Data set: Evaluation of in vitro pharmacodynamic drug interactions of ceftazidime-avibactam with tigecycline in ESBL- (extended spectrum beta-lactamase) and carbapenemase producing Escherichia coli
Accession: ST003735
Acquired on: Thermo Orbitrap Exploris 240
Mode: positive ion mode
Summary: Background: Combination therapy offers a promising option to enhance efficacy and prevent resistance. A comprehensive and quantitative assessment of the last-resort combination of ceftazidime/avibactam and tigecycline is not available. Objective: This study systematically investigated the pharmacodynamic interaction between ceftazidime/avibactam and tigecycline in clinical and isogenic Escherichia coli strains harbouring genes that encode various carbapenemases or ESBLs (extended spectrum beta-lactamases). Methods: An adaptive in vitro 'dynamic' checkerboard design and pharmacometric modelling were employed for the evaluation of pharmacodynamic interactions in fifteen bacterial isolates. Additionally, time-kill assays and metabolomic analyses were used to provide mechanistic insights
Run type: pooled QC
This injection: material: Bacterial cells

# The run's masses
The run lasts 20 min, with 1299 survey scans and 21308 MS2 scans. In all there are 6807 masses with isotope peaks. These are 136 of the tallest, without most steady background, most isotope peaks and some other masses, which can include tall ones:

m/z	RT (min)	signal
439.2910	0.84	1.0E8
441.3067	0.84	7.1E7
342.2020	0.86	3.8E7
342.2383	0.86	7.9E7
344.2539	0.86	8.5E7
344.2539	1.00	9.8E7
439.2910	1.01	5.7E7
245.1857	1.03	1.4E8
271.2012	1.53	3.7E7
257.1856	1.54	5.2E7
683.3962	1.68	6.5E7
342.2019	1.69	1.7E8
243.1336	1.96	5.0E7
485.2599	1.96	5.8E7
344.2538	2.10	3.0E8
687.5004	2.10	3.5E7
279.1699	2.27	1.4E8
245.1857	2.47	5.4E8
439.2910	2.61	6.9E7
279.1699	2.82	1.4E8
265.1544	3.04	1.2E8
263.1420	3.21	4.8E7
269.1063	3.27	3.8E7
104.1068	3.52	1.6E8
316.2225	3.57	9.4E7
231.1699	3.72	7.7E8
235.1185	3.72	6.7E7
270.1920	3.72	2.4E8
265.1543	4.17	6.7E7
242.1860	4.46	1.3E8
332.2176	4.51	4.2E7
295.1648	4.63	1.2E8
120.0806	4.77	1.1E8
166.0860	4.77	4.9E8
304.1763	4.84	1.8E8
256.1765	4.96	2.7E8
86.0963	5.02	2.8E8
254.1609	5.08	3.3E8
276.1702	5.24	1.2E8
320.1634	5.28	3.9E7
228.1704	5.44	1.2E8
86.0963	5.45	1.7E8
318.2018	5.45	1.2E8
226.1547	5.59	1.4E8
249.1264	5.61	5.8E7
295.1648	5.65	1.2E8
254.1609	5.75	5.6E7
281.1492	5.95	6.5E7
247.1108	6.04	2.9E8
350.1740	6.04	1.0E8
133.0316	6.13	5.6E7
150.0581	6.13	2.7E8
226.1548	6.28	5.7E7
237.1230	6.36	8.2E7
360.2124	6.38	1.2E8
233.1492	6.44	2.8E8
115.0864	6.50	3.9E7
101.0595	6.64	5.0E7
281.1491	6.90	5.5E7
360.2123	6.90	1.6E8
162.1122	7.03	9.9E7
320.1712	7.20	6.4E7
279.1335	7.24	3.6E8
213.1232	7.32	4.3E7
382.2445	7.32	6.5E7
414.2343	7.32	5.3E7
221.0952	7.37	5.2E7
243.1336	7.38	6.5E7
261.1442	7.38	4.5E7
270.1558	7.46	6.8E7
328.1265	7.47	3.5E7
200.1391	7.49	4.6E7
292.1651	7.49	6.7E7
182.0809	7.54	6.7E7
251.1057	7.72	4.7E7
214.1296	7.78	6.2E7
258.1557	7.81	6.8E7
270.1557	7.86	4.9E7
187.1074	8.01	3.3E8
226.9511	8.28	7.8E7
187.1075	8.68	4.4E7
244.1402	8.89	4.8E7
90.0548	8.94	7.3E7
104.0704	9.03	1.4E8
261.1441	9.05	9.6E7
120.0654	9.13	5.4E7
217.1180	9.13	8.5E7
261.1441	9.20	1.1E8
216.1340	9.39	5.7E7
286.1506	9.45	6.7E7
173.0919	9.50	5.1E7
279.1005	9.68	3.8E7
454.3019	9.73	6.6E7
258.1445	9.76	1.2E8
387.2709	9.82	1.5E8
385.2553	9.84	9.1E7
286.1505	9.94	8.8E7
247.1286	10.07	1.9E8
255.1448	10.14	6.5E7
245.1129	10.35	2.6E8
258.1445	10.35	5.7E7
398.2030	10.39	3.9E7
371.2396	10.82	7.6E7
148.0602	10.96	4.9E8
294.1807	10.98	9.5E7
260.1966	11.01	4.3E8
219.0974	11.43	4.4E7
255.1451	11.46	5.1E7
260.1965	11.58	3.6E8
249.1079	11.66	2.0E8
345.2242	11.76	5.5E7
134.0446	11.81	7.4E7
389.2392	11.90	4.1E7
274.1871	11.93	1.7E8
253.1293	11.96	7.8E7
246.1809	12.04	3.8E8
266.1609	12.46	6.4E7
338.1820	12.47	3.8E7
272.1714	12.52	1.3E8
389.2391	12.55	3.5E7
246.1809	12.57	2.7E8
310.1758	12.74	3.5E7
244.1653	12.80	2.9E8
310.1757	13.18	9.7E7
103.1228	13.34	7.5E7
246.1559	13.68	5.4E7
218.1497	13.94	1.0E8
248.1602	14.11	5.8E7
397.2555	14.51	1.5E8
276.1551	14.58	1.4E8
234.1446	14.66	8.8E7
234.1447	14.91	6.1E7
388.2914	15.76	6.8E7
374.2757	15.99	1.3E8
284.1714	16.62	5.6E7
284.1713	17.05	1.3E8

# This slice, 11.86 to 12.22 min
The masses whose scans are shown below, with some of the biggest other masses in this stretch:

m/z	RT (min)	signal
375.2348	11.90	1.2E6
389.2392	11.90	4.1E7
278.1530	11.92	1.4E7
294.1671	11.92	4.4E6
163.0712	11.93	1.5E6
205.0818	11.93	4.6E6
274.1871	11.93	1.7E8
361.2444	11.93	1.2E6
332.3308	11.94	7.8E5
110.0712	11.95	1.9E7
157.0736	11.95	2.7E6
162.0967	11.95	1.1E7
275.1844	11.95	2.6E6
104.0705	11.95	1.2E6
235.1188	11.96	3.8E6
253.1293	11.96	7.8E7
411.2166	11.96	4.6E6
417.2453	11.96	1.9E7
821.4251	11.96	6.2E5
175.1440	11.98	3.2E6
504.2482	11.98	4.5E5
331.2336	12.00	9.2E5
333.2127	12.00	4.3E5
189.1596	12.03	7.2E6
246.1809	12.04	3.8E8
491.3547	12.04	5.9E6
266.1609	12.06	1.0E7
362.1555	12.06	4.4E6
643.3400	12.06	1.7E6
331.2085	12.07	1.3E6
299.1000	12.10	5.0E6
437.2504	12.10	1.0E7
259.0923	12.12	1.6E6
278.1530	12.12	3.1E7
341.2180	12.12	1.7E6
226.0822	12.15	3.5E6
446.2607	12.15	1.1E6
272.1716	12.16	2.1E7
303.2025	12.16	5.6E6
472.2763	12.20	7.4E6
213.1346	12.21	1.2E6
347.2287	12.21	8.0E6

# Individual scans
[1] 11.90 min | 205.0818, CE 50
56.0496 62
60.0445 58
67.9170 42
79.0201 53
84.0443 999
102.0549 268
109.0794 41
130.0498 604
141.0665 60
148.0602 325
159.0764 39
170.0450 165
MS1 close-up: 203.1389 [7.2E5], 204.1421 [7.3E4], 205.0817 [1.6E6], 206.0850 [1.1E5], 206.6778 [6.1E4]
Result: Tentatively glycyl-glutamate, NCC(=O)NC(CCC(=O)O)C(=O)O or a related isomer (C7H12N2O5, [M+H]+). Class: Carboxylic acids and derivatives.
Peak formulas, by exact mass: m/z 56.0496 C3H6N+ (loss of C4H7NO5); m/z 60.0445 C2H6NO+ (loss of C5H7NO4); m/z 84.0443 C4H6NO+ (loss of C3H7NO4); m/z 102.0549 C4H8NO2+ (loss of C3H5NO3); m/z 130.0498 C5H8NO3+ (loss of C2H5NO2); m/z 141.0665 C6H9N2O2+ (loss of CH2O2 + H2O); m/z 148.0602 C5H10NO4+ (loss of C2H3NO); m/z 170.0450 C7H8NO4+ (loss of H2O + NH3)

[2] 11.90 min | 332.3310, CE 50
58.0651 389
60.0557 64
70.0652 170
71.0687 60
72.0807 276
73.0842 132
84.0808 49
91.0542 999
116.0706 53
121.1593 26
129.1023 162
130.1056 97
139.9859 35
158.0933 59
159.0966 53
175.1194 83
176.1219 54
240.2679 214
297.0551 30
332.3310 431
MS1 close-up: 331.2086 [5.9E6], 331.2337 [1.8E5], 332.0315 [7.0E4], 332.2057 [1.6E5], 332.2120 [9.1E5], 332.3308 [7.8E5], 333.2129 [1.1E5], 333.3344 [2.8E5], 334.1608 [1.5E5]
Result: Ion formula C23H42N+; adduct and structure open. Class: Benzene and substituted derivatives. This scan alone may not settle the call. The spectrum may be mixed.
Peak formulas, by exact mass: m/z 58.0651 C3H8N+; m/z 70.0652 C4H8N+; m/z 72.0807 C4H10N+; m/z 84.0808 C5H10N+; m/z 91.0542 C7H7+; m/z 240.2679 C16H34N+ (loss of C7H8); m/z 332.3310 C23H42N+ (precursor)

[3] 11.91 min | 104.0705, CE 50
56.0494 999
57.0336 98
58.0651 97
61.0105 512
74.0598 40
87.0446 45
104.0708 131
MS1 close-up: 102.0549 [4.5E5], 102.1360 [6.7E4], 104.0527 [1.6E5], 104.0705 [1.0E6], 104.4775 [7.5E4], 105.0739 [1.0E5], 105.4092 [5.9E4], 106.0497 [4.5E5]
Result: Likely formula C4H9NO2 ([M+H]+, ion C4H10NO2+).
Candidates for C4H9NO2 [M+H]+, with the chance of each: (3-aminooxetan-3-yl)methanol, NC1(CO)COC1 (0.11); none of these (0.89)
Peak formulas, by exact mass: m/z 56.0494 C3H6N+ (loss of CH4O2); m/z 57.0336 C3H5O+ (loss of CH5NO); m/z 58.0651 C3H8N+ (loss of CH2O2); m/z 74.0598 C3H8NO+ (loss of CH2O); m/z 87.0446 C4H7O2+ (loss of NH3); m/z 104.0708 C4H10NO2+ (precursor)

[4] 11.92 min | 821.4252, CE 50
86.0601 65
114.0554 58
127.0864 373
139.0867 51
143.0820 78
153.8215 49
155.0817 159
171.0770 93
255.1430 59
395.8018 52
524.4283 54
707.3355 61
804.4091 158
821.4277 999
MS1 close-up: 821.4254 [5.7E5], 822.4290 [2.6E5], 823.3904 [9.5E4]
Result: Fragments with one fitting formula: 155.0817 C7H11N2O2+, 139.0867 C7H11N2O+, 127.0864 C6H11N2O+, 86.0601 C4H8NO+.

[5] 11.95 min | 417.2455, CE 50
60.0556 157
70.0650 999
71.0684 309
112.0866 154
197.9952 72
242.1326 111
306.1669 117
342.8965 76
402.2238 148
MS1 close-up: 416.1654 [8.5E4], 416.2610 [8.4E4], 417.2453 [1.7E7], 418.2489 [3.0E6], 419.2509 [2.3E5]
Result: Tentatively Arg-Glu-Ile, CCC(C)C(NC(=O)C(CCC(=O)O)NC(=O)C(N)CCCN=C(N)N)C(=O)O or a related isomer (C17H32N6O6, [M+H]+). This scan alone may not settle the call.
Candidates for C17H32N6O6 [M+H]+, with the chance of each: Arg-Glu-Ile, CCC(C)C(NC(=O)C(CCC(=O)O)NC(=O)C(N)CCCN=C(N)N)C(=O)O (0.16); Arg-Glu-Leu, CC(C)CC(NC(=O)C(CCC(=O)O)NC(=O)C(N)CCCN=C(N)N)C(=O)O (0.09); none of these (0.75)
Peak formulas, by exact mass: m/z 70.0650 C4H8N+; m/z 112.0866 C5H10N3+

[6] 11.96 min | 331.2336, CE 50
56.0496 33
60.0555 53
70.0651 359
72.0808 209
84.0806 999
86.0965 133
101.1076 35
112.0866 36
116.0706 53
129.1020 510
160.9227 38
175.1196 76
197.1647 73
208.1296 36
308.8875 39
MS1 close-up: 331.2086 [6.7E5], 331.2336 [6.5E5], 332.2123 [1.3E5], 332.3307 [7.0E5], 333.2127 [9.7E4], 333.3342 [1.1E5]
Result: Likely formula C15H30N4O4 ([M+H]+, ion C15H31N4O4+). The spectrum may be mixed.
Candidates for C15H30N4O4 [M+H]+, with the chance of each: Lys-Ile-Ala, CCC(C)C(NC(=O)C(N)CCCCN)C(=O)NC(C)C(=O)O (0.18); Lys-Leu-Ala, CC(C)CC(NC(=O)C(N)CCCCN)C(=O)NC(C)C(=O)O (0.04); none of these (0.78)
Peak formulas, by exact mass: m/z 70.0651 C4H8N+; m/z 72.0808 C4H10N+; m/z 84.0806 C5H10N+; m/z 86.0965 C5H12N+; m/z 116.0706 C5H10NO2+; m/z 129.1020 C6H13N2O+; m/z 175.1196 C6H15N4O2+ (loss of C9H16O2); m/z 197.1647 C11H21N2O+ (loss of C4H10N2O3)

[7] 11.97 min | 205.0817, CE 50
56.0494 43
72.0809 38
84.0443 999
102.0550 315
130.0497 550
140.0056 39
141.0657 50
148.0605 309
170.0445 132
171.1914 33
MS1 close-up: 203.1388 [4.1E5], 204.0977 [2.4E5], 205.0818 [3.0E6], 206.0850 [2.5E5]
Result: Tentatively glycyl-glutamate, NCC(=O)NC(CCC(=O)O)C(=O)O or a related isomer (C7H12N2O5, [M+H]+). Class: Carboxylic acids and derivatives.
Peak formulas, by exact mass: m/z 56.0494 C3H6N+ (loss of C4H7NO5); m/z 84.0443 C4H6NO+ (loss of C3H7NO4); m/z 102.0550 C4H8NO2+ (loss of C3H5NO3); m/z 130.0497 C5H8NO3+ (loss of C2H5NO2); m/z 141.0657 C6H9N2O2+ (loss of CH2O2 + H2O); m/z 148.0605 C5H10NO4+ (loss of C2H3NO); m/z 170.0445 C7H8NO4+ (loss of H2O + NH3)

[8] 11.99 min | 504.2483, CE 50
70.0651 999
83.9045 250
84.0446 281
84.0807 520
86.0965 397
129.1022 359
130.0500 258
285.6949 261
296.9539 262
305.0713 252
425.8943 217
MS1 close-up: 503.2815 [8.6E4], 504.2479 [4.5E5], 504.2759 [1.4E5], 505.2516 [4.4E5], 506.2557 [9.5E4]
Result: Fragments with one fitting formula: 130.0500 C5H8NO3+, 129.1022 C6H13N2O+, 86.0965 C5H12N+, 84.0807 C5H10N+, 84.0446 C4H6NO+, 70.0651 C4H8N+. Commonly read as 86.0965 (leucine or isoleucine immonium), 84.0807 (lysine or pipecolate immonium), 84.0446 (glutamate or glutamine fragment), though other structures fit.

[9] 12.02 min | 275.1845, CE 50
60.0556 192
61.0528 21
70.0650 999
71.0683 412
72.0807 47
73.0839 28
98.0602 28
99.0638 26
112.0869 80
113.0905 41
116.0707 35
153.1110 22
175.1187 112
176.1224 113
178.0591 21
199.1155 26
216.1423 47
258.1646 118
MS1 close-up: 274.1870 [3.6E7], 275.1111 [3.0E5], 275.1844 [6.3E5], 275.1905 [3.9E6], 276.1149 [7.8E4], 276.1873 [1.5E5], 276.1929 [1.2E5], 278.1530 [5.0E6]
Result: Fragments with one fitting formula: 112.0869 C5H10N3+, 70.0650 C4H8N+. Commonly read as 70.0650 (proline immonium), though other structures fit. The spectrum may be mixed.

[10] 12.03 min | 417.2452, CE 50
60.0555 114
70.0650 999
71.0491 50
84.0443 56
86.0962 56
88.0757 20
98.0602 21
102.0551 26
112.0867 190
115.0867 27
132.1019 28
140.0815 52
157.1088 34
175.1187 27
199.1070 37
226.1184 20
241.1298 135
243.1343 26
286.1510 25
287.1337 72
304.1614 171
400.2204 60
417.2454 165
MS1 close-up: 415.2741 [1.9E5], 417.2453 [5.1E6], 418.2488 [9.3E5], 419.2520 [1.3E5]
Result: Tentatively Arg-Glu-Ile, CCC(C)C(NC(=O)C(CCC(=O)O)NC(=O)C(N)CCCN=C(N)N)C(=O)O or a related isomer (C17H32N6O6, [M+H]+). Class: Polypeptides.
Candidates for C17H32N6O6 [M+H]+, with the chance of each: Arg-Glu-Ile, CCC(C)C(NC(=O)C(CCC(=O)O)NC(=O)C(N)CCCN=C(N)N)C(=O)O (0.18); Arg-Glu-Leu, CC(C)CC(NC(=O)C(CCC(=O)O)NC(=O)C(N)CCCN=C(N)N)C(=O)O (0.11); none of these (0.71)
Peak formulas, by exact mass: m/z 70.0650 C4H8N+; m/z 71.0491 C4H7O+; m/z 84.0443 C4H6NO+; m/z 86.0962 C5H12N+; m/z 112.0867 C5H10N3+; m/z 140.0815 C6H10N3O+; m/z 241.1298 C10H17N4O3+ (loss of C7H16N2O3); m/z 304.1614 C11H22N5O5+ (loss of C6H11NO); m/z 417.2454 C17H33N6O6+ (precursor)

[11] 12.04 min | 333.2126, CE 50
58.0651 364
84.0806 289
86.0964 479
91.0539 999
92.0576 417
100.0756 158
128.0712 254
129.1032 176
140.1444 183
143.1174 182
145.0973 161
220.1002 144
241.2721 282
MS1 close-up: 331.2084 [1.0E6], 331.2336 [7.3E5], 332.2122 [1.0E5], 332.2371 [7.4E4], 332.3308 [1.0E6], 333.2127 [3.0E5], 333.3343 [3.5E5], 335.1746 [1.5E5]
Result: Best ion formula, uncertain: C14H29N4O5+. The spectrum may be mixed.
Peak formulas, by exact mass: m/z 58.0651 C3H8N+; m/z 84.0806 C5H10N+; m/z 86.0964 C5H12N+; m/z 91.0539 C7H7+; m/z 100.0756 C5H10NO+; m/z 128.0712 C6H10NO2+; m/z 143.1174 C7H15N2O+ (loss of C7H14N2O4); m/z 145.0973 C6H13N2O2+ (loss of C8H16N2O3)

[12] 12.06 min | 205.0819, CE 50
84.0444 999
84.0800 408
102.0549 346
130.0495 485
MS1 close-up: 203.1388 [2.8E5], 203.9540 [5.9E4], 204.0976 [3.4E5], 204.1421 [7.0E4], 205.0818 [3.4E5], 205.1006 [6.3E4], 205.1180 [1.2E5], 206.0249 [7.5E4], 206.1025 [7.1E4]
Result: Likely formula C7H12N2O5 ([M+H]+, ion C7H13N2O5+). Class: Carboxylic acids and derivatives.
Peak formulas, by exact mass: m/z 84.0444 C4H6NO+ (loss of C3H7NO4); m/z 84.0800 C5H10N+ (loss of C2H3NO5); m/z 102.0549 C4H8NO2+ (loss of C3H5NO3); m/z 130.0495 C5H8NO3+ (loss of C2H5NO2)

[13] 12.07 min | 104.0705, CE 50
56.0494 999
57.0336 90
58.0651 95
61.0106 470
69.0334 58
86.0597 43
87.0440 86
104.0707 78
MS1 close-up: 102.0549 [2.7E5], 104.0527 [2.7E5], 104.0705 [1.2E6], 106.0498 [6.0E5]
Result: Likely formula C4H9NO2 ([M+H]+, ion C4H10NO2+).
Candidates for C4H9NO2 [M+H]+, with the chance of each: (3-aminooxetan-3-yl)methanol, NC1(CO)COC1 (0.11); none of these (0.89)
Peak formulas, by exact mass: m/z 56.0494 C3H6N+ (loss of CH4O2); m/z 57.0336 C3H5O+ (loss of CH5NO); m/z 58.0651 C3H8N+ (loss of CH2O2); m/z 69.0334 C4H5O+ (loss of H2O + NH3); m/z 86.0597 C4H8NO+ (loss of H2O); m/z 87.0440 C4H7O2+ (loss of NH3); m/z 104.0707 C4H10NO2+ (precursor)

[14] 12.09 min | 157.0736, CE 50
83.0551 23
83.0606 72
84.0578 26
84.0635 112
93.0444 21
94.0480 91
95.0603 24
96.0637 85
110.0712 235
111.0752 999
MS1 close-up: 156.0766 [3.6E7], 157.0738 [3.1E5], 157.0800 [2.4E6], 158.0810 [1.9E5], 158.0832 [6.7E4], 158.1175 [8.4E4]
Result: Fragments with one fitting formula: 110.0712 C5H8N3+, 83.0606 C4H7N2+. Commonly read as 110.0712 (histidine immonium), though other structures fit. The spectrum may be mixed.

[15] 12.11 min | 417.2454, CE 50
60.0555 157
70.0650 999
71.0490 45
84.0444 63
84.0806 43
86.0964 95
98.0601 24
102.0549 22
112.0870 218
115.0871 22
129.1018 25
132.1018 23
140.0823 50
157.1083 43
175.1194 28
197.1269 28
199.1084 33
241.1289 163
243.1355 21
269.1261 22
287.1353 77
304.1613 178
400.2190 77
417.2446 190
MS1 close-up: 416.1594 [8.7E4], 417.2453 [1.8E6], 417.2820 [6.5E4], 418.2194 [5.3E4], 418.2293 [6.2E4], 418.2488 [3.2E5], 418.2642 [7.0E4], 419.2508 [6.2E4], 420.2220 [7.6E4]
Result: Tentatively Arg-Glu-Ile, CCC(C)C(NC(=O)C(CCC(=O)O)NC(=O)C(N)CCCN=C(N)N)C(=O)O or a related isomer (C17H32N6O6, [M+H]+). Class: Polypeptides.
Candidates for C17H32N6O6 [M+H]+, with the chance of each: Arg-Glu-Ile, CCC(C)C(NC(=O)C(CCC(=O)O)NC(=O)C(N)CCCN=C(N)N)C(=O)O (0.18); Arg-Glu-Leu, CC(C)CC(NC(=O)C(CCC(=O)O)NC(=O)C(N)CCCN=C(N)N)C(=O)O (0.11); none of these (0.71)
Peak formulas, by exact mass: m/z 70.0650 C4H8N+; m/z 71.0490 C4H7O+; m/z 84.0444 C4H6NO+; m/z 84.0806 C5H10N+; m/z 86.0964 C5H12N+; m/z 112.0870 C5H10N3+; m/z 140.0823 C6H10N3O+; m/z 157.1083 C6H13N4O+; m/z 241.1289 C10H17N4O3+ (loss of C7H16N2O3); m/z 287.1353 C11H19N4O5+ (loss of C6H14N2O); m/z 304.1613 C11H22N5O5+ (loss of C6H11NO); m/z 400.2190 C17H30N5O6+ (loss of NH3); m/z 417.2446 C17H33N6O6+ (precursor)

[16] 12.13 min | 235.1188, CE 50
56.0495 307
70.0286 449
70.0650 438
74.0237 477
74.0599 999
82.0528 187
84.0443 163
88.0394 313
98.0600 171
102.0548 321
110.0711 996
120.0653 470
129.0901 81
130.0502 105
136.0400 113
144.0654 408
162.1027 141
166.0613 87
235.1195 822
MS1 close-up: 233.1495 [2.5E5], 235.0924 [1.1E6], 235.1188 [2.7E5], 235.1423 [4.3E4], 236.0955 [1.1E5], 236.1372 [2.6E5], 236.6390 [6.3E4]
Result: [M+H]+ of C11H14N4O2, probably Cyclo(his-pro), O=C1C(Cc2cnc[nH]2)N=C(O)C2CCCN12. Class: Carboxylic acids and derivatives. The spectrum may be mixed.
Candidates for C11H14N4O2 [M+H]+, with the chance of each: Cyclo(his-pro), O=C1C(Cc2cnc[nH]2)N=C(O)C2CCCN12 (0.70); CC1CC2NC(=O)C(Cc3cnc[nH]3)N2C1=O (in silico) (0.04); none of these (0.26)
Peak formulas, by exact mass: m/z 56.0495 C3H6N+ (loss of C8H9N3O2); m/z 70.0286 C3H4NO+ (loss of C8H11N3O); m/z 70.0650 C4H8N+ pyrrolinium (proline/pyrrolidine immonium); m/z 74.0237 C2H4NO2+ (loss of C9H11N3); m/z 74.0599 C3H8NO+ (loss of C8H7N3O); m/z 84.0443 C4H6NO+ (loss of C7H9N3O); m/z 88.0394 C3H6NO2+ (loss of C8H9N3); m/z 98.0600 C5H8NO+ (loss of C6H7N3O); m/z 102.0548 C4H8NO2+ (loss of C7H7N3); m/z 110.0711 C5H8N3+ histidine immonium; m/z 129.0901 C7H13O2+ (loss of C4H2N4); m/z 136.0400 C7H6NO2+ (loss of C4H9N3); m/z 162.1027 C9H12N3+ (loss of C2H3NO2); m/z 166.0613 C7H8N3O2+ (loss of C4H7N); m/z 235.1195 C11H15N4O2+ (precursor)

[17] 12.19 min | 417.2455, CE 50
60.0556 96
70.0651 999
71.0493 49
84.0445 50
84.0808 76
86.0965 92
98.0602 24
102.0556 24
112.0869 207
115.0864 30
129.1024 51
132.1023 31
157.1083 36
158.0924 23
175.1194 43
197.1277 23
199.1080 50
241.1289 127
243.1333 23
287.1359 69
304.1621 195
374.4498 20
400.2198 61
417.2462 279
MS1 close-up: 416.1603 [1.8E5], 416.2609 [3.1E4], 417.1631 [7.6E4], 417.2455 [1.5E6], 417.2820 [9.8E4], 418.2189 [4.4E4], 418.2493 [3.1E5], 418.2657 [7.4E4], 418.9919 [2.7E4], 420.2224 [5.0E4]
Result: Tentatively Arg-Glu-Ile, CCC(C)C(NC(=O)C(CCC(=O)O)NC(=O)C(N)CCCN=C(N)N)C(=O)O or a related isomer (C17H32N6O6, [M+H]+). Class: Polypeptides.
Candidates for C17H32N6O6 [M+H]+, with the chance of each: Arg-Glu-Ile, CCC(C)C(NC(=O)C(CCC(=O)O)NC(=O)C(N)CCCN=C(N)N)C(=O)O (0.18); Arg-Glu-Leu, CC(C)CC(NC(=O)C(CCC(=O)O)NC(=O)C(N)CCCN=C(N)N)C(=O)O (0.11); none of these (0.71)
Peak formulas, by exact mass: m/z 70.0651 C4H8N+; m/z 71.0493 C4H7O+; m/z 84.0445 C4H6NO+; m/z 84.0808 C5H10N+; m/z 86.0965 C5H12N+; m/z 112.0869 C5H10N3+; m/z 129.1024 C6H13N2O+; m/z 175.1194 C6H15N4O2+; m/z 199.1080 C9H15N2O3+; m/z 241.1289 C10H17N4O3+ (loss of C7H16N2O3); m/z 304.1621 C11H22N5O5+ (loss of C6H11NO); m/z 400.2198 C17H30N5O6+ (loss of NH3); m/z 417.2462 C17H33N6O6+ (precursor)

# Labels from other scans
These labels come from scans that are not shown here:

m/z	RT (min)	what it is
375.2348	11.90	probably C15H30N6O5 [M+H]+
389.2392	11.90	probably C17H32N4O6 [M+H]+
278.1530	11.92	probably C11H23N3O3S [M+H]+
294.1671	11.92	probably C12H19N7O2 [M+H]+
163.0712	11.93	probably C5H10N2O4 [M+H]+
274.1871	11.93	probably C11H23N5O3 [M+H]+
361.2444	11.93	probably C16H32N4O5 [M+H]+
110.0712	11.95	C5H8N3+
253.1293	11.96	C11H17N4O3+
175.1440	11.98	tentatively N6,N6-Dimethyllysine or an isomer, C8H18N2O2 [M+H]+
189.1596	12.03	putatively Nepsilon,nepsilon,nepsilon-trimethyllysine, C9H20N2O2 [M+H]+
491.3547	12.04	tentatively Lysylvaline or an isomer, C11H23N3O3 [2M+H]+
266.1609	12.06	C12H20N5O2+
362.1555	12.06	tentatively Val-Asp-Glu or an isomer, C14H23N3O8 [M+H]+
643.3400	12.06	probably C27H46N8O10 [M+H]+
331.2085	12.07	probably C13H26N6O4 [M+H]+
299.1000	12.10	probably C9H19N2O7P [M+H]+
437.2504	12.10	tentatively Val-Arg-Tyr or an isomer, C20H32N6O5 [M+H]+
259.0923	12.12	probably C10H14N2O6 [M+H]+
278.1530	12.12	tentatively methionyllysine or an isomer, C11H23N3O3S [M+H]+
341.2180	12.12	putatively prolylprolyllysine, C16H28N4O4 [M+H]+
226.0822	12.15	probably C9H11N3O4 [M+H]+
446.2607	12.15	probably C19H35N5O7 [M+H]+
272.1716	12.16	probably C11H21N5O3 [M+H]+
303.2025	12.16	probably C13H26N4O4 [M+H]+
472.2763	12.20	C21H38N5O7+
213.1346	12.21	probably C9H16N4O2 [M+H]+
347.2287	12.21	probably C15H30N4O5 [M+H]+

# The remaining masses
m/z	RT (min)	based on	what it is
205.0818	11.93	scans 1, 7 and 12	tentatively glycyl-glutamate or an isomer, C7H12N2O5 [M+H]+
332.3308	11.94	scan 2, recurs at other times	probably C23H42N+ (the spectrum may be mixed) (perhaps background, or a peak's tail)
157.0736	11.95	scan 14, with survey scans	probably an isotope peak of 156.0766
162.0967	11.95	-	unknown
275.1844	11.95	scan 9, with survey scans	probably an isotope peak of 274.1871
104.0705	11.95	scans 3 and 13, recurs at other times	probably C4H9NO2 [M+H]+ (perhaps background, or a peak's tail)
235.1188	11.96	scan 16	likely Cyclo(his-pro), C11H14N4O2 [M+H]+ (the spectrum may be mixed)
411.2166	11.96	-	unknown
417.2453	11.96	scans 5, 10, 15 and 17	tentatively Arg-Glu-Ile or an isomer, C17H32N6O6 [M+H]+
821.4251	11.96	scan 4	unknown
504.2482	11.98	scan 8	unknown
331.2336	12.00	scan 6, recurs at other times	probably C15H30N4O4 [M+H]+ (the spectrum may be mixed) (perhaps background, or a peak's tail)
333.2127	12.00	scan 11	tentatively C14H29N4O5+ (the spectrum may be mixed)
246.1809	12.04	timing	probably [M+H]+ of the molecule that gives 491.3547 (tentatively Lysylvaline or an isomer)

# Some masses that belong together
- At 12.04 min, 2 masses probably come from one molecule, tentatively Lysylvaline or an isomer (C11H23N3O3): 491.3547 [2M+H]+ and 246.1809 [M+H]+.